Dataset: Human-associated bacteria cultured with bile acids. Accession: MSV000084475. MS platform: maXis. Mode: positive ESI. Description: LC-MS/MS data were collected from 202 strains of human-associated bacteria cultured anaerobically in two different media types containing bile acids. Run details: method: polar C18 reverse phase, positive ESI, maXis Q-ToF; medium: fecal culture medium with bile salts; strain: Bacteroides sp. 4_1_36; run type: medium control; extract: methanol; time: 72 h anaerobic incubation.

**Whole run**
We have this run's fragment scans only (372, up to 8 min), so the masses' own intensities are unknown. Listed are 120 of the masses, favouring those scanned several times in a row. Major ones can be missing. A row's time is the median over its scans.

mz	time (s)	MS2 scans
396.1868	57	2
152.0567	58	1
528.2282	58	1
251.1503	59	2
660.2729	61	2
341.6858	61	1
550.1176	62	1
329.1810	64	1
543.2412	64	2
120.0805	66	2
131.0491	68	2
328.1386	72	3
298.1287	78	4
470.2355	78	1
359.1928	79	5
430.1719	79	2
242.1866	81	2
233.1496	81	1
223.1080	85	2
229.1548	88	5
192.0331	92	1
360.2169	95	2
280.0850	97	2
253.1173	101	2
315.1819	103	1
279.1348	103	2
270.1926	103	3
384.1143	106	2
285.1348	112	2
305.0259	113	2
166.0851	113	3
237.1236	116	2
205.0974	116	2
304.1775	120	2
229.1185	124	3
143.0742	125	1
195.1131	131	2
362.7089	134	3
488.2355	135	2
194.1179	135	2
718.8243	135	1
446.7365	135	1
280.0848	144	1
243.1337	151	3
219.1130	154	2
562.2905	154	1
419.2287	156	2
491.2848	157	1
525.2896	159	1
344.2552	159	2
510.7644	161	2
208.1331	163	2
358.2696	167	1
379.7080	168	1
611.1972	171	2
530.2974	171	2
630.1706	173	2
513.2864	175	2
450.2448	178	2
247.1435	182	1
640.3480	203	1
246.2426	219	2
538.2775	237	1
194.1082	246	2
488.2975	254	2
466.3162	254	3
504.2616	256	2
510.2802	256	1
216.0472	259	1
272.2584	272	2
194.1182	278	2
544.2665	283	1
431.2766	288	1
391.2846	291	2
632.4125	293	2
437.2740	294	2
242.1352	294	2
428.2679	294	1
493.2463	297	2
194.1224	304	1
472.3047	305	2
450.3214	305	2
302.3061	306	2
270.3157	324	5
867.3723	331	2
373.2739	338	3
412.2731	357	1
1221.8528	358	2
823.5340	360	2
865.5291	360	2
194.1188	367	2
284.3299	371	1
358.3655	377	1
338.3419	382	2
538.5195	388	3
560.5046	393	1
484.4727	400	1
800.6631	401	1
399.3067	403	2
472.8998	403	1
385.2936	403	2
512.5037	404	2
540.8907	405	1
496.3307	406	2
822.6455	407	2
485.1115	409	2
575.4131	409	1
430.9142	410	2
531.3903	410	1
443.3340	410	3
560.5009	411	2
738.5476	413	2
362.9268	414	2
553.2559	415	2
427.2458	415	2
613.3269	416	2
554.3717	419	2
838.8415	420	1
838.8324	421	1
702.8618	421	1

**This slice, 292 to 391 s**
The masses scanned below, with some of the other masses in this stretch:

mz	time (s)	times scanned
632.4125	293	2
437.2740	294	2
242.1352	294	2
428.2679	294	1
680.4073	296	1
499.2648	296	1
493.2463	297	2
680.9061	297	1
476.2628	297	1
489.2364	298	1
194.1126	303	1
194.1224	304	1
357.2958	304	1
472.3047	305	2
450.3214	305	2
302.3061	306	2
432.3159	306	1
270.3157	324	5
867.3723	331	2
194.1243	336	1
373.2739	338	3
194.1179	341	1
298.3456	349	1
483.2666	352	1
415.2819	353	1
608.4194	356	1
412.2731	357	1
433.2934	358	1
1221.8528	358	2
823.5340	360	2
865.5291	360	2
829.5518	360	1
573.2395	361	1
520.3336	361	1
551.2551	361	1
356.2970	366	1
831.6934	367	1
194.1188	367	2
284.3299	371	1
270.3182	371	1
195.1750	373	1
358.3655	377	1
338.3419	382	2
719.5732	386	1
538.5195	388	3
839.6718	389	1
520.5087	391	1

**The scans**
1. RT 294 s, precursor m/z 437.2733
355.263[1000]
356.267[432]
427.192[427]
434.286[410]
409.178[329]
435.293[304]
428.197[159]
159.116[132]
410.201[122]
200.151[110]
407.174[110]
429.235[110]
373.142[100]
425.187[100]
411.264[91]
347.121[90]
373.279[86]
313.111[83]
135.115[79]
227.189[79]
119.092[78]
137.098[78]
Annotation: Best ion formula, uncertain: C25H41O4S+. A better scan would help confirm this. Much of the strong signal is not assigned to this ion.

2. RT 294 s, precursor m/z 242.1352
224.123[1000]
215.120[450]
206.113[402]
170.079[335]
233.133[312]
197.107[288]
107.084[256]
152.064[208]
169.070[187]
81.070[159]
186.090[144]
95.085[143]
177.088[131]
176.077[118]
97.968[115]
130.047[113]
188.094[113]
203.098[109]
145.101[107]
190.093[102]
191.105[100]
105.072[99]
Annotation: Mass differences fit 2 H2O to 206.113.

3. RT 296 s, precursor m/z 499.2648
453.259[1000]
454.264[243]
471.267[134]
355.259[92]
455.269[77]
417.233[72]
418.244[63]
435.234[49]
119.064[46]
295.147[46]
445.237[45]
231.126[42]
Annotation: Best ion formula, uncertain: C27H40NaO7+. A better scan would help confirm this. Confidence 0.78.
Annotated peaks: m/z 355.259 C22H36NaO2+ (C5H4O5 lost) | m/z 435.234 C22H36NaO7+ (C5H4 lost) | m/z 453.259 C26H38NaO5+ (CH2O2 lost)

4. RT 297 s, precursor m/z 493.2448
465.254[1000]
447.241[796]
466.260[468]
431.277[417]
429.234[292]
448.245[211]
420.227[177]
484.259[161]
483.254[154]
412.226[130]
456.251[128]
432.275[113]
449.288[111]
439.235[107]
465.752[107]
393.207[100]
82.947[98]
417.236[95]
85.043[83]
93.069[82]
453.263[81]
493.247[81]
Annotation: Best ion formula, uncertain: C27H33N4O5+. A better scan would help confirm this.

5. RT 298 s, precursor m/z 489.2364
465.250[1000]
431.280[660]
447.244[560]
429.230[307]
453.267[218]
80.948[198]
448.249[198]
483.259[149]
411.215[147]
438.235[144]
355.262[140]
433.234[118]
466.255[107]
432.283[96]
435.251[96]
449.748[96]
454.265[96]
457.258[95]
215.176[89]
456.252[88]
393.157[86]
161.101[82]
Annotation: Unknown.

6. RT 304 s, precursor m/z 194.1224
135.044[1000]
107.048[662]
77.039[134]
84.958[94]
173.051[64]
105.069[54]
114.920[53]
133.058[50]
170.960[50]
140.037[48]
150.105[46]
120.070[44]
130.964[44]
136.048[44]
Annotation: Unassigned.

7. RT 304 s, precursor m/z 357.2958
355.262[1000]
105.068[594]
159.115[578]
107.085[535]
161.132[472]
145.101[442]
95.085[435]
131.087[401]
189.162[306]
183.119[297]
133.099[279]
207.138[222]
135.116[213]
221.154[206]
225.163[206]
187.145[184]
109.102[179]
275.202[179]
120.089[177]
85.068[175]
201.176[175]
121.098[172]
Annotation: Small ions: 145.101 C11H13+, 135.116 C10H15+, 109.102 C8H13+, 107.085 C8H11+, 95.085 C7H11+.

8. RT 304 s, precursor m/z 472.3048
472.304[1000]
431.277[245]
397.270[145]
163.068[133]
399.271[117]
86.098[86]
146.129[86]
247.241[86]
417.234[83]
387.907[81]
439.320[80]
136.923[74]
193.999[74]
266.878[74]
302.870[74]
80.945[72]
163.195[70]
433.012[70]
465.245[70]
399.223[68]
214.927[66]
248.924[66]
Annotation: Ion formula C26H43NNaO5+; adduct and structure open. A better scan would help confirm this.

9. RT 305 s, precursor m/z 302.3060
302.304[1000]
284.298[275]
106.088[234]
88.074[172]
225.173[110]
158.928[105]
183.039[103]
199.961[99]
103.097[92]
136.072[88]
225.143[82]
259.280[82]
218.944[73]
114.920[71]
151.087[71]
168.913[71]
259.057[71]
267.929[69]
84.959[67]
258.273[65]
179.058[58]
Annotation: Best ion formula, uncertain: C18H40NO2+.

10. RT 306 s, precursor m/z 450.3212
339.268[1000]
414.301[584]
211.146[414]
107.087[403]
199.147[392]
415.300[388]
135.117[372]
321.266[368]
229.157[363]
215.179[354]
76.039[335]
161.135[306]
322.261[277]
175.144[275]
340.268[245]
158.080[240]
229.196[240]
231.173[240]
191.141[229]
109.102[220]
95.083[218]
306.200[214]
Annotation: [M+H]+ of C26H43NO5; probably glycodeoxycholic acid, CC(CCC(=O)NCC(=O)O)C1CCC2C3CCC4CC(O)CCC4(C)C3CC(O)C12C or a near isomer.

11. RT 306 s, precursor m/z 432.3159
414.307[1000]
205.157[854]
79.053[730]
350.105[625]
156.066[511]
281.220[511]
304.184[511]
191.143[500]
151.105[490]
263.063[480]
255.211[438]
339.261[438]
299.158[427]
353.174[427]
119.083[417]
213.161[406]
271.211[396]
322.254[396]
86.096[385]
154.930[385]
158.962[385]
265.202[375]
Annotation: Small ions: 156.066 C7H10NO3+, 86.096 C5H12N+, 79.053 C6H7+. Possible markers: 86.096 (leucine or isoleucine immonium).

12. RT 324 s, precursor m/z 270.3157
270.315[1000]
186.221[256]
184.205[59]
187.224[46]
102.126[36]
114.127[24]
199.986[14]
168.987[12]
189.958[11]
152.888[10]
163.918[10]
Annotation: Ion formula C18H40N+; adduct and structure open. A better scan would help confirm this. Confidence 0.96.
Annotated peaks: m/z 114.127 C7H16N+ (C11H24 lost) | m/z 184.205 C12H26N+ (C6H14 lost) | m/z 186.221 C12H28N+ (C6H12 lost) | m/z 270.315 C18H40N+ (precursor)

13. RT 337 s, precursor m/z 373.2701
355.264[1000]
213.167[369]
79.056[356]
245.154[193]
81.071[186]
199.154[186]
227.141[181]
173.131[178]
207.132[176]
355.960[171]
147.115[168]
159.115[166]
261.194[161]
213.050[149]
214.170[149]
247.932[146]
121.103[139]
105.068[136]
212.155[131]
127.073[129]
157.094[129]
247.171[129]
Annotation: Best ion formula, uncertain: C19H37N2O5+. A better scan would help confirm this. Much of the strong signal is not assigned to this ion.

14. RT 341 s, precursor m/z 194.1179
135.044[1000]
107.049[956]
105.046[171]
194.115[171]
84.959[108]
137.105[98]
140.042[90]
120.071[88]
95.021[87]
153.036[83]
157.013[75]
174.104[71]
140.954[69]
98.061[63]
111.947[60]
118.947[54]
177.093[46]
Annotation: Ion formula C11H16NO2+; adduct and structure open. A better scan would help confirm this. Confidence 0.98.
Annotated peaks: m/z 107.049 C7H7O+ (C4H9NO lost) | m/z 135.044 C8H7O2+ (C3H9N lost)
Structure candidates for C11H16NO2 [M]+, most likely first: (4-carboxyphenyl)methyl-trimethylazanium, C[N+](C)(C)Cc1ccc(C(=O)O)cc1 (0.24) | not listed (0.76)

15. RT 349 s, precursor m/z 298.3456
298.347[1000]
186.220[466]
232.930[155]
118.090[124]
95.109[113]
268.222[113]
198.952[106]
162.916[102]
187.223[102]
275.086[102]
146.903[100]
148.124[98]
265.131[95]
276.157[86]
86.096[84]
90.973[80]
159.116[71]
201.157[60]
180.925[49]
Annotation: Ion formula C20H44N+; adduct and structure open. A better scan would help confirm this. Much of the strong signal is not assigned to this ion.

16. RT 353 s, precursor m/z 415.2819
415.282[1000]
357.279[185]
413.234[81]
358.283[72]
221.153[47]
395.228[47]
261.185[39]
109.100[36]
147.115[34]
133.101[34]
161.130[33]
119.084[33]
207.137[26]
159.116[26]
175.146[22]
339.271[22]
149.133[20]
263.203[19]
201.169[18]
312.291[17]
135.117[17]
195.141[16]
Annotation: [M+Na]+ of C24H40O4; a weak lead is Deoxycholic acid, CC(CCC(=O)O)C1CCC2C3CCC4CC(O)CCC4(C)C3CC(O)C12C or something close to it. Confidence 0.56.
Annotated peaks: m/z 109.100 C8H13+ | m/z 133.101 C10H13+ | m/z 135.117 C10H15+ | m/z 149.133 C11H17+ | m/z 159.116 C12H15+ | m/z 207.137 C13H19O2+ | m/z 221.153 C14H21O2+ (C10H19NaO2 lost) | m/z 261.185 C17H25O2+ (C7H15NaO2 lost) | m/z 357.279 C24H37O2+ | m/z 415.282 C24H40NaO4+ (precursor)
Structure candidates for C24H40O4 [M+Na]+, most likely first: Deoxycholic acid, CC(CCC(=O)O)C1CCC2C3CCC4CC(O)CCC4(C)C3CC(O)C12C (0.10) | ChenoDeoxyCholic acid, CC(CCC(=O)O)C1CCC2C3C(O)CC4CC(O)CCC4(C)C3CCC12C (0.04) | Hyodeoxycholic acid, CC(CCC(=O)O)C1CCC2C3CC(O)C4CC(O)CCC4(C)C3CCC12C (0.04) | 2beta,3alpha-Dihydroxy-5beta-cholan-24-oic Acid, CC(CCC(=O)O)C1CCC2C3CCC4CC(O)C(O)CC4(C)C3CCC12C (0.04) | 3beta,4beta-Dihydroxy-5beta-cholan-24-oic acid, CC(CCC(=O)O)C1CCC2C3CCC4C(O)C(O)CCC4(C)C3CCC12C (0.03) | not listed (0.75)

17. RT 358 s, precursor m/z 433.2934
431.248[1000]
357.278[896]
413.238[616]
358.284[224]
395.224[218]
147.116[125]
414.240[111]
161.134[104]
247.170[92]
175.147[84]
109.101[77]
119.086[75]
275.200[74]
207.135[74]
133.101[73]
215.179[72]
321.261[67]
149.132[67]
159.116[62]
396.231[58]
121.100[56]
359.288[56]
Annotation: Ion formula C24H42NaO5+; adduct and structure open. Another ion of the same compound would help confirm this. Much of the strong signal is not assigned to this ion.

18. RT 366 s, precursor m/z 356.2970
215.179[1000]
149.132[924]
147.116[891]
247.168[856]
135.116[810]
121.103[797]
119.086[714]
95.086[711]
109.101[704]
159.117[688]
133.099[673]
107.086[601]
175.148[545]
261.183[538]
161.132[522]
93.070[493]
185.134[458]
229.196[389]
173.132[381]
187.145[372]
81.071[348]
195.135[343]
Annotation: Best ion formula, uncertain: C24H38NO+. A better scan would help confirm this.

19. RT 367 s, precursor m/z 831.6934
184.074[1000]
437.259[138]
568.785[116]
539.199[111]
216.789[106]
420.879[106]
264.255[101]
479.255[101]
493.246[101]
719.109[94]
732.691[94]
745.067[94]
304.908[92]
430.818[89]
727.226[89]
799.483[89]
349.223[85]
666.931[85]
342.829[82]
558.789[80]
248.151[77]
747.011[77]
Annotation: Likely the lipid SM 42:1;O3 (C47H95N2O7P, [M+H]+). Confidence 0.74.
Annotated peaks: m/z 184.074 C5H15NO4P+

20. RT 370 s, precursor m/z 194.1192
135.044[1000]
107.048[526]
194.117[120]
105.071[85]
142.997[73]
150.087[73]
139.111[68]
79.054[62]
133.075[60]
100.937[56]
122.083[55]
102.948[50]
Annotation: Unassigned.

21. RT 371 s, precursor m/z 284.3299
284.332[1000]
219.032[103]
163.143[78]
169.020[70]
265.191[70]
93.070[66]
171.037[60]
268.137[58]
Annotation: Best ion formula, uncertain: C19H42N+. A better scan would help confirm this.

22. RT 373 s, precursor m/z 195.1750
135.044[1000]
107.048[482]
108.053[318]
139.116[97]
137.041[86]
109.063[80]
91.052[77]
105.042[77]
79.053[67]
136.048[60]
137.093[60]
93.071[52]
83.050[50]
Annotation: Likely formula C13H22O ([M+H]+, ion C13H23O+). Much of the strong signal is not assigned to this ion.

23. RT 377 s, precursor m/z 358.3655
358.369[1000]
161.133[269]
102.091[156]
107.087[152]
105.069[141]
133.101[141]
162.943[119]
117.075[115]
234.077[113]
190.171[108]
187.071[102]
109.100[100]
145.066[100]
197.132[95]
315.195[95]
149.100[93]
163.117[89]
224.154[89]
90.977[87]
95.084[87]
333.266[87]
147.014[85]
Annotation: Best ion formula, uncertain: C22H48NO2+. A better scan would help confirm this.

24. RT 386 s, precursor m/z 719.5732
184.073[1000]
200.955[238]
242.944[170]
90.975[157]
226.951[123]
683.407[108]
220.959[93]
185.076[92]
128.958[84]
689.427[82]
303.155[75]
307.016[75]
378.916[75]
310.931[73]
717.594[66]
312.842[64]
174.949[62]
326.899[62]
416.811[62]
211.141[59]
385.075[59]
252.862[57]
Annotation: Best ion formula, uncertain: C39H80N2O7P+. A better scan would help confirm this. Confidence 0.76.
Annotated peaks: m/z 184.073 C5H15NO4P+

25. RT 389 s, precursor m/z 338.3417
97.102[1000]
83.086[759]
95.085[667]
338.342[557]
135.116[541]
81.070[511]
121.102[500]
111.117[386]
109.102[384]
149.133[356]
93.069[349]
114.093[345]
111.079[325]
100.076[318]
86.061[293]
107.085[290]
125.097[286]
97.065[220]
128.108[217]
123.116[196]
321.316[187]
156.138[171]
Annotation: Likely formula C22H43NO ([M+H]+, ion C22H44NO+). Confidence 0.96.
Annotated peaks: m/z 81.070 C6H9+ | m/z 83.086 C6H11+ | m/z 86.061 C4H8NO+ | m/z 93.069 C7H9+ | m/z 95.085 C7H11+ | m/z 97.065 C6H9O+ | m/z 97.102 C7H13+ | m/z 100.076 C5H10NO+ | m/z 107.085 C8H11+ | m/z 111.117 C8H15+ | m/z 121.102 C9H13+ | m/z 123.116 C9H15+ | m/z 135.116 C10H15+ | m/z 149.133 C11H17+ | m/z 156.138 C9H18NO+ (C13H26 lost) | m/z 321.316 C22H41O+ (NH3 lost) | m/z 338.342 C22H44NO+ (precursor)

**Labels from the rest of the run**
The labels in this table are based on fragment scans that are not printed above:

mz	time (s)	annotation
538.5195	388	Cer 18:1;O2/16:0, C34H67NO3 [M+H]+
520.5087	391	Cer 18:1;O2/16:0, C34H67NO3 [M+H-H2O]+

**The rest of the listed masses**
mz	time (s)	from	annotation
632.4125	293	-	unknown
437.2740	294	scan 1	tentatively C25H41O4S+ (the spectrum may be mixed)
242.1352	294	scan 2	unknown
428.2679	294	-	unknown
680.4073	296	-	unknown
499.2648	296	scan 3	tentatively C27H40NaO7+
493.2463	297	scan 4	tentatively C27H33N4O5+
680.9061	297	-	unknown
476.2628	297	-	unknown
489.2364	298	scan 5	unknown
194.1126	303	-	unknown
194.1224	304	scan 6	unknown
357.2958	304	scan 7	unknown
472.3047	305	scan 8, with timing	probably [M+Na]+ of the molecule that gives 450.3214 (likely glycodeoxycholic acid or an isomer)
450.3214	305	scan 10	likely glycodeoxycholic acid or an isomer, C26H43NO5 [M+H]+
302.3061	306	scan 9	tentatively C18H40NO2+
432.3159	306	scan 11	unknown
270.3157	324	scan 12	probably C18H40N+
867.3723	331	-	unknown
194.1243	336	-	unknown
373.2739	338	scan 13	tentatively C19H37N2O5+ (the spectrum may be mixed)
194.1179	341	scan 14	probably C11H16NO2+
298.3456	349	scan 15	probably C20H44N+ (the spectrum may be mixed)
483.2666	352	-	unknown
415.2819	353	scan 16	tentatively Deoxycholic acid or an isomer, C24H40O4 [M+Na]+
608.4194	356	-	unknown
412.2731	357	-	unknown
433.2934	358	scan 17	probably C24H42NaO5+ (the spectrum may be mixed)
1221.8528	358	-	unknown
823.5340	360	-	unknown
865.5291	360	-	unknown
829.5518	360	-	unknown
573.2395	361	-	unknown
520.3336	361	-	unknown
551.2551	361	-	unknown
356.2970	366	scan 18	tentatively C24H38NO+
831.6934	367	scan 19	likely SM 42:1;O3, C47H95N2O7P [M+H]+
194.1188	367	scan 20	unknown
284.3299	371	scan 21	tentatively C19H42N+
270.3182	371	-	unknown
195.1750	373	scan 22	probably C13H22O [M+H]+ (the spectrum may be mixed)
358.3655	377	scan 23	tentatively C22H48NO2+
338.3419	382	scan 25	probably C22H43NO [M+H]+
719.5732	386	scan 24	tentatively C39H80N2O7P+
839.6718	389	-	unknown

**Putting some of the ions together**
- At 305 s, 2 masses probably come from one molecule, likely glycodeoxycholic acid or an isomer (C26H43NO5): 450.3214 [M+H]+ and 472.3047 [M+Na]+.